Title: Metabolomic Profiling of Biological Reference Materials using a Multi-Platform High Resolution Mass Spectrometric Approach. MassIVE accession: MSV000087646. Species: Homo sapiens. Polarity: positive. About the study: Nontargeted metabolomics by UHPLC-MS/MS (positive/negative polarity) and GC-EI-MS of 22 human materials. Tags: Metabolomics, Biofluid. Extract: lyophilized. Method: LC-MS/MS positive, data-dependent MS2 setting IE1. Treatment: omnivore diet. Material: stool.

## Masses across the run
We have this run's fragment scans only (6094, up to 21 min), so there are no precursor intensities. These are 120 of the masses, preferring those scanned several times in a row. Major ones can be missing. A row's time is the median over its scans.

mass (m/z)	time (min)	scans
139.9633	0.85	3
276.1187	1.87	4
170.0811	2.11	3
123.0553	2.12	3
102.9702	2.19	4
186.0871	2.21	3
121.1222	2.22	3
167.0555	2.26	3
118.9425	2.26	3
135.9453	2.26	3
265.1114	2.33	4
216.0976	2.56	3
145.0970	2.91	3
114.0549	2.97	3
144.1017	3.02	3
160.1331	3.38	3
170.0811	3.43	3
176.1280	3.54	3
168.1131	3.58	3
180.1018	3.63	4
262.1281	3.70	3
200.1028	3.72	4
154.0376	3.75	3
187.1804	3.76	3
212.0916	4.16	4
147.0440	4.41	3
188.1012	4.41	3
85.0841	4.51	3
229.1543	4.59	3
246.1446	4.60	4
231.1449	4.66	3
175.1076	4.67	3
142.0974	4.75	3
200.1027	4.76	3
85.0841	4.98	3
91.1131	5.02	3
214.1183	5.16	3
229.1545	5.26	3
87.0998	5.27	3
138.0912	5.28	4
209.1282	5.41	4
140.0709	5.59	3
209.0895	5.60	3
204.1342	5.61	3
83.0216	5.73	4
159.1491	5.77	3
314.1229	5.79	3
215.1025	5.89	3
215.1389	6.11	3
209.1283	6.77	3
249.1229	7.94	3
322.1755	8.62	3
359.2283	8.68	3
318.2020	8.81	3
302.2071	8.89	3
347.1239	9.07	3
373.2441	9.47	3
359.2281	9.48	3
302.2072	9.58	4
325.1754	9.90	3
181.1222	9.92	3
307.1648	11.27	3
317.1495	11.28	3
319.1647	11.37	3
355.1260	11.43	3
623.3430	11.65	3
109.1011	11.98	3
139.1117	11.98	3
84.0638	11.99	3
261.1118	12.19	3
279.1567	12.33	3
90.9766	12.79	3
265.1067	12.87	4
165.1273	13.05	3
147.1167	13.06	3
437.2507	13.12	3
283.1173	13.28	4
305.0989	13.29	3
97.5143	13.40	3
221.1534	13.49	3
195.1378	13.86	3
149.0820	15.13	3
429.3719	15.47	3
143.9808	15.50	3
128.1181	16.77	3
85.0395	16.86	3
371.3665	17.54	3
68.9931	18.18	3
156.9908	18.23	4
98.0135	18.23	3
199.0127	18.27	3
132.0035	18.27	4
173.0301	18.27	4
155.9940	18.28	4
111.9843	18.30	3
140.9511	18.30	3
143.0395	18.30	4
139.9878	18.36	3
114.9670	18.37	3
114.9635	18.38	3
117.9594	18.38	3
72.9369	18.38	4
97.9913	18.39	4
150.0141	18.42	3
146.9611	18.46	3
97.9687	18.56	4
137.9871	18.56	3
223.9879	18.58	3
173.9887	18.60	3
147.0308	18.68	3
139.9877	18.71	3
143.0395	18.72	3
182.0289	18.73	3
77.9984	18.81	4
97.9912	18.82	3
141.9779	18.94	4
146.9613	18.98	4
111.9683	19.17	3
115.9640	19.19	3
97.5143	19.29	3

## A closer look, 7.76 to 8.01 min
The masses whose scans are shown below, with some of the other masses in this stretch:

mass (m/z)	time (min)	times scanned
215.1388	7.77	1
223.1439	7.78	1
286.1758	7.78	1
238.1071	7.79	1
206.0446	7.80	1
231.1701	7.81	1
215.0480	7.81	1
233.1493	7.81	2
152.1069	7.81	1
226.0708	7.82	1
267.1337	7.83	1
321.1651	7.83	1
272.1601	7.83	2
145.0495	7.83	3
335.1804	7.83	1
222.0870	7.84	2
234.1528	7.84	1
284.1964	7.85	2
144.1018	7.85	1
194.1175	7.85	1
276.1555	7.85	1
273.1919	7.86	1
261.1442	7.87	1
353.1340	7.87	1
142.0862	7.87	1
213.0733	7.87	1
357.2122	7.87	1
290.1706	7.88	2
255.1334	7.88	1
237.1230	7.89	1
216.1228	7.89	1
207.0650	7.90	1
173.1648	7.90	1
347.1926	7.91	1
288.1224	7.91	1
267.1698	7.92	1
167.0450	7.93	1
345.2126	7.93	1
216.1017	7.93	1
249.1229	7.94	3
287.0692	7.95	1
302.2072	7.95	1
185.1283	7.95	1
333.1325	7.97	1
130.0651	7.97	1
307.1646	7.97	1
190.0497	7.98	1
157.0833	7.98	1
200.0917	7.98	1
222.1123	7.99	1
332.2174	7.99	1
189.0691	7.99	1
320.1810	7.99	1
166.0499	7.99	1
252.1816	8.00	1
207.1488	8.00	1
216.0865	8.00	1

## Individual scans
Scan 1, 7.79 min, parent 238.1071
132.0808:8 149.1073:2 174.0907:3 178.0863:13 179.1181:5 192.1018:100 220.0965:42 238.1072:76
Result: Likely formula C12H15NO4 ([M+H]+, ion C12H16NO4+).
Annotated peaks:
238.1072: C12H16NO4+ precursor
220.0965: C12H14NO3+ (H2O lost)
192.1018: C11H14NO2+ (CH2O2 lost)
178.0863: C10H12NO2+ (C2H4O2 lost)
132.0808: C9H10N+

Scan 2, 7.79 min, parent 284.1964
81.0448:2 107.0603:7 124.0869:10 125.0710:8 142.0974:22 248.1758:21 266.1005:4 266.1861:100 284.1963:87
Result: Likely formula C14H25N3O3 ([M+H]+, ion C14H26N3O3+).
Possible structures for C14H25N3O3 [M+H]+ (probability):
0.07 CCCCCC(O)CC(=O)NC(CO)Cc1cnc[nH]1 (in silico)
0.03 CCC(O)CCCCC(=O)NC(CO)Cc1cnc[nH]1 (in silico)
0.03 O=C(CCCCCCCO)NC(CO)Cc1cnc[nH]1 (in silico)
0.87 none of these
Annotated peaks:
284.1963: C14H26N3O3+ precursor
266.1861: C14H24N3O2+ (H2O lost)
248.1758: C14H22N3O+ (2 H2O lost)
142.0974: C6H12N3O+
125.0710: C6H9N2O+
124.0869: C6H10N3+
107.0603: C6H7N2+

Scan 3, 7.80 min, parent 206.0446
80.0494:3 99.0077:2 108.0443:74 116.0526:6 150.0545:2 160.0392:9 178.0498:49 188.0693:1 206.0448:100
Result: Ion formula C10H8NO4+; adduct and structure open.
Annotated peaks:
206.0448: C10H8NO4+ precursor
178.0498: C9H8NO3+ (CO lost)
160.0392: C9H6NO2+ (CH2O2 lost)
108.0443: C6H6NO+ (C4H2O3 lost)

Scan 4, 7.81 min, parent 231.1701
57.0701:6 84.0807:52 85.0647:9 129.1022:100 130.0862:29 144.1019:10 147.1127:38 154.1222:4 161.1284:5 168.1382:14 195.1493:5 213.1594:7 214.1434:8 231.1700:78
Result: Likely formula C11H22N2O3 ([M+H]+, ion C11H23N2O3+). Likely class: Carboxylic acids and derivatives.
Possible structures for C11H22N2O3 [M+H]+ (probability):
0.12 6-amino-2-(3-methylbutanoylamino)hexanoic acid, CC(C)CC(=O)NC(CCCCN)C(=O)O
0.12 Lys-C5:0, CCCCC(=O)NC(CCCCN)C(=O)O (in silico)
0.03 2-amino-6-(pentanoylamino)hexanoic acid, CCCCC(=O)NCCCCC(N)C(=O)O (in silico)
0.73 none of these
Annotated peaks:
231.1700: C11H23N2O3+ precursor
214.1434: C11H20NO3+ (NH3 lost)
213.1594: C11H21N2O2+ (H2O lost)
195.1493: C11H19N2O+ (2 H2O lost)
168.1382: C10H18NO+ (CH5NO2 lost)
161.1284: C7H17N2O2+ (C4H6O lost)
147.1127: C6H15N2O2+ (C5H8O lost)
144.1019: C7H14NO2+ (C4H9NO lost)
130.0862: C6H12NO2+
129.1022: C6H13N2O+
85.0647: C5H9O+
84.0807: C5H10N+
57.0701: C4H9+

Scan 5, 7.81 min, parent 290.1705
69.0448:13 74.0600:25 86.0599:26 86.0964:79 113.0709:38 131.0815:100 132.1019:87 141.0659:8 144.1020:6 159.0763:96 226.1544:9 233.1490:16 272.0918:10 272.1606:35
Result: Likely formula C12H23N3O5 ([M+H]+, ion C12H24N3O5+). Likely class: Carboxylic acids and derivatives.
Possible structures for C12H23N3O5 [M+H]+ (probability):
0.12 Gly-Thr-Leu, CC(C)CC(NC(=O)C(NC(=O)CN)C(C)O)C(=O)O
0.03 Ser-Ala-Leu, CC(C)CC(NC(=O)C(C)NC(=O)C(N)CO)C(=O)O
0.85 none of these
Annotated peaks:
272.1606: C12H22N3O4+ (H2O lost)
233.1490: C10H21N2O4+ (C2H3NO lost)
226.1544: C11H20N3O2+ (CH2O2 + H2O lost)
159.0763: C6H11N2O3+
144.1020: C7H14NO2+
141.0659: C6H9N2O2+
132.1019: C6H14NO2+
131.0815: C5H11N2O2+
113.0709: C5H9N2O+
86.0964: C5H12N+
86.0599: C4H8NO+
74.0600: C3H8NO+
69.0448: C3H5N2+

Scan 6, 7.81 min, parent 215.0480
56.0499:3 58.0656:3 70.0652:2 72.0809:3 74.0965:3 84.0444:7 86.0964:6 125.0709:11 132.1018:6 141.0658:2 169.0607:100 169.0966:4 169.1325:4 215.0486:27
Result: Ion formula probably C8H11N2O3S+. This spectrum alone may not be enough to confirm it.
Annotated peaks:
215.0486: C8H11N2O3S+ precursor
169.0607: C7H9N2O3+ (CH2S lost)
125.0709: C6H9N2O+ (C2H2O2S lost)
84.0444: C4H6NO+

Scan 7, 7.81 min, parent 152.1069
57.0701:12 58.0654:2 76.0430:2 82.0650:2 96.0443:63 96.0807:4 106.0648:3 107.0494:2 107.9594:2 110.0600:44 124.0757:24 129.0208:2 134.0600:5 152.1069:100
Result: Ion formula C9H14NO+; adduct and structure open.
Annotated peaks:
152.1069: C9H14NO+ precursor
124.0757: C7H10NO+ (C2H4 lost)
110.0600: C6H8NO+ (C3H6 lost)
106.0648: C7H8N+ (C2H6O lost)
96.0807: C6H10N+ (C3H4O lost)
96.0443: C5H6NO+ (C4H8 lost)
57.0701: C4H9+ (C5H5NO lost)

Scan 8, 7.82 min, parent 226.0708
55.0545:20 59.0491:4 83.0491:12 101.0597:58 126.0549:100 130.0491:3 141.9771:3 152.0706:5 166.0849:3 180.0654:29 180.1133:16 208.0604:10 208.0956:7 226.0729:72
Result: Likely formula C10H11NO5 ([M+H]+, ion C10H12NO5+).
Annotated peaks:
226.0729: C10H12NO5+ precursor
208.0604: C10H10NO4+ (H2O lost)
180.0654: C9H10NO3+ (CH2O2 lost)
152.0706: C8H10NO2+ (C2H2O3 lost)
126.0549: C6H8NO2+
101.0597: C5H9O2+
83.0491: C5H7O+
55.0545: C4H7+

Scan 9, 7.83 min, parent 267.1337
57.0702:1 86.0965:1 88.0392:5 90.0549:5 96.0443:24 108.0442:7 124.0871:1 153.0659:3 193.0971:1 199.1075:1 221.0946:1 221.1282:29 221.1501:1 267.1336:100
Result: Ion formula C13H19N2O4+; adduct and structure open. Likely class: Carboxylic acids and derivatives.
Annotated peaks:
267.1336: C13H19N2O4+ precursor
221.1282: C12H17N2O2+ (CH2O2 lost)
153.0659: C7H9N2O2+
108.0442: C6H6NO+
96.0443: C5H6NO+
90.0549: C3H8NO2+
88.0392: C3H6NO2+
57.0702: C4H9+

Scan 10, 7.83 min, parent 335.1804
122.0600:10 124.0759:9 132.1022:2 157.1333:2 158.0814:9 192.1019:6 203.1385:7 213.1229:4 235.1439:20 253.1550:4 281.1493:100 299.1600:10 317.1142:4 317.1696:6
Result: Likely formula C14H26N2O7 ([M+H]+, ion C14H27N2O7+).
Annotated peaks:
317.1696: C14H25N2O6+ (H2O lost)
299.1600: C14H23N2O5+ (2 H2O lost)
281.1493: C14H21N2O4+ (3 H2O lost)
253.1550: C13H21N2O3+
235.1439: C13H19N2O2+
203.1385: C9H19N2O3+
192.1019: C11H14NO2+
158.0814: C7H12NO3+
124.0759: C7H10NO+
122.0600: C7H8NO+

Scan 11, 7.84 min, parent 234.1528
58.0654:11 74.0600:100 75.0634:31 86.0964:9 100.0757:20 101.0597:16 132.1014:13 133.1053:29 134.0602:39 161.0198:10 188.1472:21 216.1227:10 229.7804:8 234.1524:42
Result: Tentatively Ile-Thr, CCC(C)C(N)C(=O)NC(C(=O)O)C(C)O or a related isomer (C10H20N2O4, [M+H]+). Likely class: Carboxylic acids and derivatives. The selected precursor is its M+1 isotope peak.

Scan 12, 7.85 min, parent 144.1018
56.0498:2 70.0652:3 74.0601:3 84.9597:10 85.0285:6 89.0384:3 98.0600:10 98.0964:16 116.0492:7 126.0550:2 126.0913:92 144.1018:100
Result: Ion formula C7H14NO2+; adduct and structure open.
Annotated peaks:
144.1018: C7H14NO2+ precursor
126.0913: C7H12NO+ (H2O lost)
98.0964: C6H12N+ (CH2O2 lost)
98.0600: C5H8NO+ (C2H6O lost)
85.0285: C4H5O2+ (C3H9N lost)

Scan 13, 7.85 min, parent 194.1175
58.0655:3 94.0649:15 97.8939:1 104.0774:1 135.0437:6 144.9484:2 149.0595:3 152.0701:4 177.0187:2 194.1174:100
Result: Ion formula C11H16NO2+; adduct and structure open.
Annotated peaks:
194.1174: C11H16NO2+ precursor
152.0701: C8H10NO2+ (C3H6 lost)
149.0595: C9H9O2+ (C2H7N lost)
135.0437: C8H7O2+ (C3H9N lost)
94.0649: C6H8N+
58.0655: C3H8N+

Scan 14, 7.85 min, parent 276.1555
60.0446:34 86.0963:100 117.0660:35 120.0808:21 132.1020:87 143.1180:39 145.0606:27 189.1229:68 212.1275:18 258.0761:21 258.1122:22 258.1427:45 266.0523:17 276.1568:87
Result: Likely formula C11H21N3O5 ([M+H]+, ion C11H22N3O5+). Likely class: Carboxylic acids and derivatives.
Possible structures for C11H21N3O5 [M+H]+ (probability):
0.45 Ser-Gly-Leu, CC(C)CC(NC(=O)CNC(=O)C(N)CO)C(=O)O
0.05 Ser-Gly-Ile, CCC(C)C(NC(=O)CNC(=O)C(N)CO)C(=O)O
0.50 none of these
Annotated peaks:
276.1568: C11H22N3O5+ precursor
189.1229: C8H17N2O3+ (C3H5NO2 lost)
145.0606: C5H9N2O3+
143.1180: C7H15N2O+
132.1020: C6H14NO2+
120.0808: C8H10N+
117.0660: C4H9N2O2+
86.0963: C5H12N+
60.0446: C2H6NO+

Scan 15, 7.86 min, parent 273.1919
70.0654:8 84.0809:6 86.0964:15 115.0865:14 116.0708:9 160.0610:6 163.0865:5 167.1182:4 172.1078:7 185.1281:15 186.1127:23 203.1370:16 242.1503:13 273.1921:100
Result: Likely formula C12H24N4O3 ([M+H]+, ion C12H25N4O3+). Likely class: Carboxylic acids and derivatives.
Possible structures for C12H24N4O3 [M+H]+ (probability):
0.21 CCCC(=O)NC(CCCNC(=NC)NC)C(=O)O
0.79 none of these
Annotated peaks:
273.1921: C12H25N4O3+ precursor
242.1503: C11H20N3O3+ (CH5N lost)
186.1127: C9H16NO3+ (C3H9N3 lost)
185.1281: C9H17N2O2+ (C3H8N2O lost)
172.1078: C7H14N3O2+
167.1182: C9H15N2O+
163.0865: C9H11N2O+
116.0708: C5H10NO2+
115.0865: C5H11N2O+
86.0964: C5H12N+
84.0809: C5H10N+
70.0654: C4H8N+

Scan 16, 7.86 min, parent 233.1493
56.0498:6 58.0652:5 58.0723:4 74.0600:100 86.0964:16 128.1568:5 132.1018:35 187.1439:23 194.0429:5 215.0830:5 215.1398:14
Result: Ion formula C10H21N2O4+; adduct and structure open. Likely class: Carboxylic acids and derivatives.
Annotated peaks:
215.1398: C10H19N2O3+ (H2O lost)
187.1439: C9H19N2O2+ (CH2O2 lost)
132.1018: C6H14NO2+
86.0964: C5H12N+
74.0600: C3H8NO+
58.0652: C3H8N+
56.0498: C3H6N+

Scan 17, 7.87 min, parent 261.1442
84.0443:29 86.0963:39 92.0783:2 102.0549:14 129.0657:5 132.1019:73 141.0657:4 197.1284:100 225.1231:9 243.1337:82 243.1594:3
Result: Likely formula C11H20N2O5 ([M+H]+, ion C11H21N2O5+). Likely class: Carboxylic acids and derivatives.
Possible structures for C11H20N2O5 [M+H]+ (probability):
0.34 Glu-Leu, CC(C)CC(NC(=O)C(N)CCC(=O)O)C(=O)O
0.05 glutamylisoleucine, CCC(C)C(NC(=O)C(N)CCC(=O)O)C(=O)O
0.61 none of these
Annotated peaks:
243.1337: C11H19N2O4+ (H2O lost)
225.1231: C11H17N2O3+ (2 H2O lost)
197.1284: C10H17N2O2+ (CH2O2 + H2O lost)
141.0657: C6H9N2O2+
132.1019: C6H14NO2+
129.0657: C5H9N2O2+
102.0549: C4H8NO2+
86.0963: C5H12N+
84.0443: C4H6NO+

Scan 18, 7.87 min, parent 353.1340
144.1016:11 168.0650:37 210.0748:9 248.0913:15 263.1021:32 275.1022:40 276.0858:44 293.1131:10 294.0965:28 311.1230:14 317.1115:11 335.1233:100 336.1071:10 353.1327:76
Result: Ion formula C16H21N2O7+; adduct and structure open. Likely class: Carboxylic acids and derivatives.
Annotated peaks:
353.1327: C16H21N2O7+ precursor
336.1071: C16H18NO7+ (NH3 lost)
335.1233: C16H19N2O6+ (H2O lost)
311.1230: C14H19N2O6+ (C2H2O lost)
294.0965: C14H16NO6+ (C2H5NO lost)
293.1131: C14H17N2O5+ (C2H4O2 lost)
276.0858: C14H14NO5+ (C2H7NO2 lost)
275.1022: C14H15N2O4+ (C2H6O3 lost)
263.1021: C13H15N2O4+ (C3H6O3 lost)
248.0913: C13H14NO4+
168.0650: C8H10NO3+
144.1016: C7H14NO2+

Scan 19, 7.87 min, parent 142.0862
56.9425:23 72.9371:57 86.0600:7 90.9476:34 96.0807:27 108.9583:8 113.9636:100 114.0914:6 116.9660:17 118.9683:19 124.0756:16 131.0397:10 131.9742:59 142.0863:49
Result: Ion formula probably C7H12NO2+. Some main peaks are unassigned, so the spectrum may be mixed.

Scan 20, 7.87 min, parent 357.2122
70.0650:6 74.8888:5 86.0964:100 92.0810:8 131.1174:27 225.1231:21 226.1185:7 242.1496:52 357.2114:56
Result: Ion formula probably C16H29N4O5+. A better scan would help confirm this.
Possible structures for C16H28N4O5 [M+H]+ (probability):
0.16 Ile-Gln-Pro, CCC(C)C(N)C(=O)NC(CCC(N)=O)C(=O)N1CCCC1C(=O)O
0.03 Leu-Gln-Pro, CC(C)CC(N)C(=O)NC(CCC(N)=O)C(=O)N1CCCC1C(=O)O
0.81 none of these
Annotated peaks:
357.2114: C16H29N4O5+ precursor
242.1496: C11H20N3O3+
226.1185: C10H16N3O3+
225.1231: C11H17N2O3+
131.1174: C6H15N2O+
86.0964: C5H12N+
70.0650: C4H8N+

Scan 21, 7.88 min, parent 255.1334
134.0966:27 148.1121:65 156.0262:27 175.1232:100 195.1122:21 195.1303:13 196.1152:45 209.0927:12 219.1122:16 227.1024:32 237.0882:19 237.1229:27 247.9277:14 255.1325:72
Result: Tentatively pyrraline, NC(CCCCn1c(C=O)ccc1CO)C(=O)O (C12H18N2O4, [M+H]+). Likely class: Carboxylic acids and derivatives.
Possible structures for C12H18N2O4 [M+H]+ (probability):
0.52 pyrraline, NC(CCCCn1c(C=O)ccc1CO)C(=O)O
0.48 none of these
Annotated peaks:
255.1325: C12H19N2O4+ precursor
237.1229: C12H17N2O3+ (H2O lost)
227.1024: C10H15N2O4+ (C2H4 lost)
219.1122: C12H15N2O2+ (2 H2O lost)
209.0927: C10H13N2O3+ (C2H6O lost)
195.1122: C10H15N2O2+ (C2H4O2 lost)
175.1232: C11H15N2+ (CH4O4 lost)
148.1121: C10H14N+
134.0966: C9H12N+

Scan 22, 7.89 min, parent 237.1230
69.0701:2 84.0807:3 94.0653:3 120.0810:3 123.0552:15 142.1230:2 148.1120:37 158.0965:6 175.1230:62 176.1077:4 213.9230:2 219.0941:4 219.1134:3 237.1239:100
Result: Comes out with scan 21, and together they fit one molecule, C12H18N2O4, as [M+H]+ there and [M+H-H2O]+ here. The ion is then C12H17N2O3+.
Annotated peaks:
237.1239: C12H17N2O3+ precursor
219.1134: C12H15N2O2+ (H2O lost)
176.1077: C11H14NO+ (CH3NO2 lost)
175.1230: C11H15N2+ (CH2O3 lost)
158.0965: C11H12N+ (CH5NO3 lost)
148.1120: C10H14N+ (C2H3NO3 lost)
123.0552: C6H7N2O+
120.0810: C8H10N+
94.0653: C6H8N+
84.0807: C5H10N+

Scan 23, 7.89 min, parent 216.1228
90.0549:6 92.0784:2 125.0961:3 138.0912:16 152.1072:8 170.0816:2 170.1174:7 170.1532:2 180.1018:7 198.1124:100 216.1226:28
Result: Likely formula C10H17NO4 ([M+H]+, ion C10H18NO4+).
Annotated peaks:
216.1226: C10H18NO4+ precursor
198.1124: C10H16NO3+ (H2O lost)
180.1018: C10H14NO2+ (2 H2O lost)
170.1174: C9H16NO2+ (CH2O2 lost)
152.1072: C9H14NO+ (CH2O2 + H2O lost)
138.0912: C8H12NO+ (C2H6O3 lost)
90.0549: C3H8NO2+

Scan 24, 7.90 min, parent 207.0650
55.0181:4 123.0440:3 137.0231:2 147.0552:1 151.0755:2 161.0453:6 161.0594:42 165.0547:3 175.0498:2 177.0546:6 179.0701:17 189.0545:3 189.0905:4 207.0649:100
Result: Ion formula C11H11O4+; adduct and structure open.
Annotated peaks:
207.0649: C11H11O4+ precursor
189.0545: C11H9O3+ (H2O lost)
179.0701: C10H11O3+ (CO lost)
177.0546: C10H9O3+ (CH2O lost)
165.0547: C9H9O3+ (C2H2O lost)
161.0594: C10H9O2+ (CH2O2 lost)
151.0755: C9H11O2+ (C2O2 lost)
123.0440: C7H7O2+ (C4H4O2 lost)
55.0181: C3H3O+

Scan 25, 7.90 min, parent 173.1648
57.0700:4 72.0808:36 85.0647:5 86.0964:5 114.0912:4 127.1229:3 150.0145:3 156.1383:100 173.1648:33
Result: Likely formula C9H20N2O ([M+H]+, ion C9H21N2O+). Likely class: Carboximidic acids and derivatives.
Annotated peaks:
173.1648: C9H21N2O+ precursor
156.1383: C9H18NO+ (NH3 lost)
114.0912: C6H12NO+ (C3H9N lost)
86.0964: C5H12N+ (C4H9NO lost)
85.0647: C5H9O+ (C4H12N2 lost)
72.0808: C4H10N+

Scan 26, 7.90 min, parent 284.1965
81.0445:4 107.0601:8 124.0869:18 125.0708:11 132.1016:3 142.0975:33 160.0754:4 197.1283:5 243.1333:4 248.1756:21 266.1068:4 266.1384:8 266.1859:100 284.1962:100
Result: Likely formula C14H25N3O3 ([M+H]+, ion C14H26N3O3+).
Possible structures for C14H25N3O3 [M+H]+ (probability):
0.07 CCCCCC(O)CC(=O)NC(CO)Cc1cnc[nH]1 (in silico)
0.03 CCC(O)CCCCC(=O)NC(CO)Cc1cnc[nH]1 (in silico)
0.03 O=C(CCCCCCCO)NC(CO)Cc1cnc[nH]1 (in silico)
0.87 none of these
Annotated peaks:
284.1962: C14H26N3O3+ precursor
266.1859: C14H24N3O2+ (H2O lost)
248.1756: C14H22N3O+ (2 H2O lost)
197.1283: C10H17N2O2+ (C4H9NO lost)
142.0975: C6H12N3O+
125.0708: C6H9N2O+
124.0869: C6H10N3+
107.0601: C6H7N2+

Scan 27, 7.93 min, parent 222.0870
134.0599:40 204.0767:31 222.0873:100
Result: Ion formula C10H12N3O3+; adduct and structure open.
Annotated peaks:
222.0873: C10H12N3O3+ precursor
204.0767: C10H10N3O2+ (H2O lost)
134.0599: C8H8NO+ (C2H4N2O2 lost)

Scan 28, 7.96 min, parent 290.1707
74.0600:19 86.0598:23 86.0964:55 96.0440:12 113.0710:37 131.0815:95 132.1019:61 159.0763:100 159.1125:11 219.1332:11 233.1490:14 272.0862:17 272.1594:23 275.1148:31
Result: Likely formula C12H23N3O5 ([M+H]+, ion C12H24N3O5+). Likely class: Carboxylic acids and derivatives.
Possible structures for C12H23N3O5 [M+H]+ (probability):
0.12 Gly-Thr-Leu, CC(C)CC(NC(=O)C(NC(=O)CN)C(C)O)C(=O)O
0.03 Ser-Ala-Leu, CC(C)CC(NC(=O)C(C)NC(=O)C(N)CO)C(=O)O
0.85 none of these
Annotated peaks:
272.1594: C12H22N3O4+ (H2O lost)
233.1490: C10H21N2O4+ (C2H3NO lost)
219.1332: C9H19N2O4+ (C3H5NO lost)
159.1125: C7H15N2O2+
159.0763: C6H11N2O3+
132.1019: C6H14NO2+
131.0815: C5H11N2O2+
113.0710: C5H9N2O+
96.0440: C5H6NO+
86.0964: C5H12N+
86.0598: C4H8NO+
74.0600: C3H8NO+

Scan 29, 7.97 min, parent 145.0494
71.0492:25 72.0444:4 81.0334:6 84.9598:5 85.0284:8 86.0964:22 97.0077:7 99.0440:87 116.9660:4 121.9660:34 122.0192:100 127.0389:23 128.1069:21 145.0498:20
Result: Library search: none. No confident formula. Neutral losses: H2O to 127.0389, CH2O2 to 99.0440, C2H2O3 to 71.0492. Small ions: 127.0389 C6H7O3+, 99.0440 C5H7O2+, 85.0284 C4H5O2+, 81.0334 C5H5O+, 71.0492 C4H7O+.

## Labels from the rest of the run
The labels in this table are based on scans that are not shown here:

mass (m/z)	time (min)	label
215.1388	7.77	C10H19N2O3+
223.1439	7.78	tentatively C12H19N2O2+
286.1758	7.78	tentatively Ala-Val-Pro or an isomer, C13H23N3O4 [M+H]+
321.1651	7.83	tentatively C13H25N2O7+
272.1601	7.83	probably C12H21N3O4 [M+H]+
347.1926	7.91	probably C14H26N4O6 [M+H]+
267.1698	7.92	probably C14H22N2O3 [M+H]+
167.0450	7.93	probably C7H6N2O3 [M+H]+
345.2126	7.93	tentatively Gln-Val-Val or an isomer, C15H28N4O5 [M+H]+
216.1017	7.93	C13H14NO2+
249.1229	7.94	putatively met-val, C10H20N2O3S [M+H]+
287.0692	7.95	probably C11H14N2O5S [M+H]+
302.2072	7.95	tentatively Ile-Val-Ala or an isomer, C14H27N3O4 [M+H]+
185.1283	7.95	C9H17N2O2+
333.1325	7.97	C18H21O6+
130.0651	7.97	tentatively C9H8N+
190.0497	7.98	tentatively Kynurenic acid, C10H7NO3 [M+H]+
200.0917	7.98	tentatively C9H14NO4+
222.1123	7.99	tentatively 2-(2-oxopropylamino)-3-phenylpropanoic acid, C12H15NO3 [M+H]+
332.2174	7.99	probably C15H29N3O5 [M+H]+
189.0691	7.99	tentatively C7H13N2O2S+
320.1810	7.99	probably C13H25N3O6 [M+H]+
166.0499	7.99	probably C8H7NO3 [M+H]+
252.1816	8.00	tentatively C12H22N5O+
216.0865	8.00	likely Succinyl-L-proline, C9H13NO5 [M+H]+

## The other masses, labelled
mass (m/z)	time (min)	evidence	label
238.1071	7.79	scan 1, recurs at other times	probably C12H15NO4 [M+H]+ (perhaps background, or a peak's tail)
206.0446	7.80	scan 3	C10H8NO4+
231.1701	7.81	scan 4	probably C11H22N2O3 [M+H]+
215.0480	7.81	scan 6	tentatively C8H11N2O3S+
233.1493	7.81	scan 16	C10H21N2O4+
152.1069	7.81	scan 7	C9H14NO+
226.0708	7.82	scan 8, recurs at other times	probably C10H11NO5 [M+H]+ (perhaps background, or a peak's tail)
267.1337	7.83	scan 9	C13H19N2O4+
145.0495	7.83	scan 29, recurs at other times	unknown (perhaps background, or a peak's tail)
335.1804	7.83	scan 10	probably C14H26N2O7 [M+H]+
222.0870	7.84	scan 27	C10H12N3O3+
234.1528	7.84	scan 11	perhaps an isotope peak of C10H21N2O4+
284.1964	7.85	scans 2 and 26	probably C14H25N3O3 [M+H]+
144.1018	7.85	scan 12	C7H14NO2+
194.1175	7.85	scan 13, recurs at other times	C11H16NO2+ (perhaps background, or a peak's tail)
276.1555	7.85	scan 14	probably C11H21N3O5 [M+H]+
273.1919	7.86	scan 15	probably C12H24N4O3 [M+H]+
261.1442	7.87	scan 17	probably C11H20N2O5 [M+H]+
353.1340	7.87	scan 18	C16H21N2O7+
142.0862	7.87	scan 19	tentatively C7H12NO2+ (the spectrum may be mixed)
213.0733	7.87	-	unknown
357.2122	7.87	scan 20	tentatively C16H29N4O5+
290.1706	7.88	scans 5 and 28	probably C12H23N3O5 [M+H]+
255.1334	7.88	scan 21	tentatively pyrraline, C12H18N2O4 [M+H]+
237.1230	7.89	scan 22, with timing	probably [M+H-H2O]+ of the molecule that gives 255.1334 (tentatively pyrraline)
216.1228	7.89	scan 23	probably C10H17NO4 [M+H]+
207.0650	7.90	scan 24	C11H11O4+
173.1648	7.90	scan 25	probably C9H20N2O [M+H]+
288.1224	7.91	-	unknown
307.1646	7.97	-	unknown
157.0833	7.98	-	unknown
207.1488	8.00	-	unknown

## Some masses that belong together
- At 7.88 min, 2 masses probably come from one molecule, tentatively pyrraline (C12H18N2O4): 255.1334 [M+H]+ and 237.1230 [M+H-H2O]+.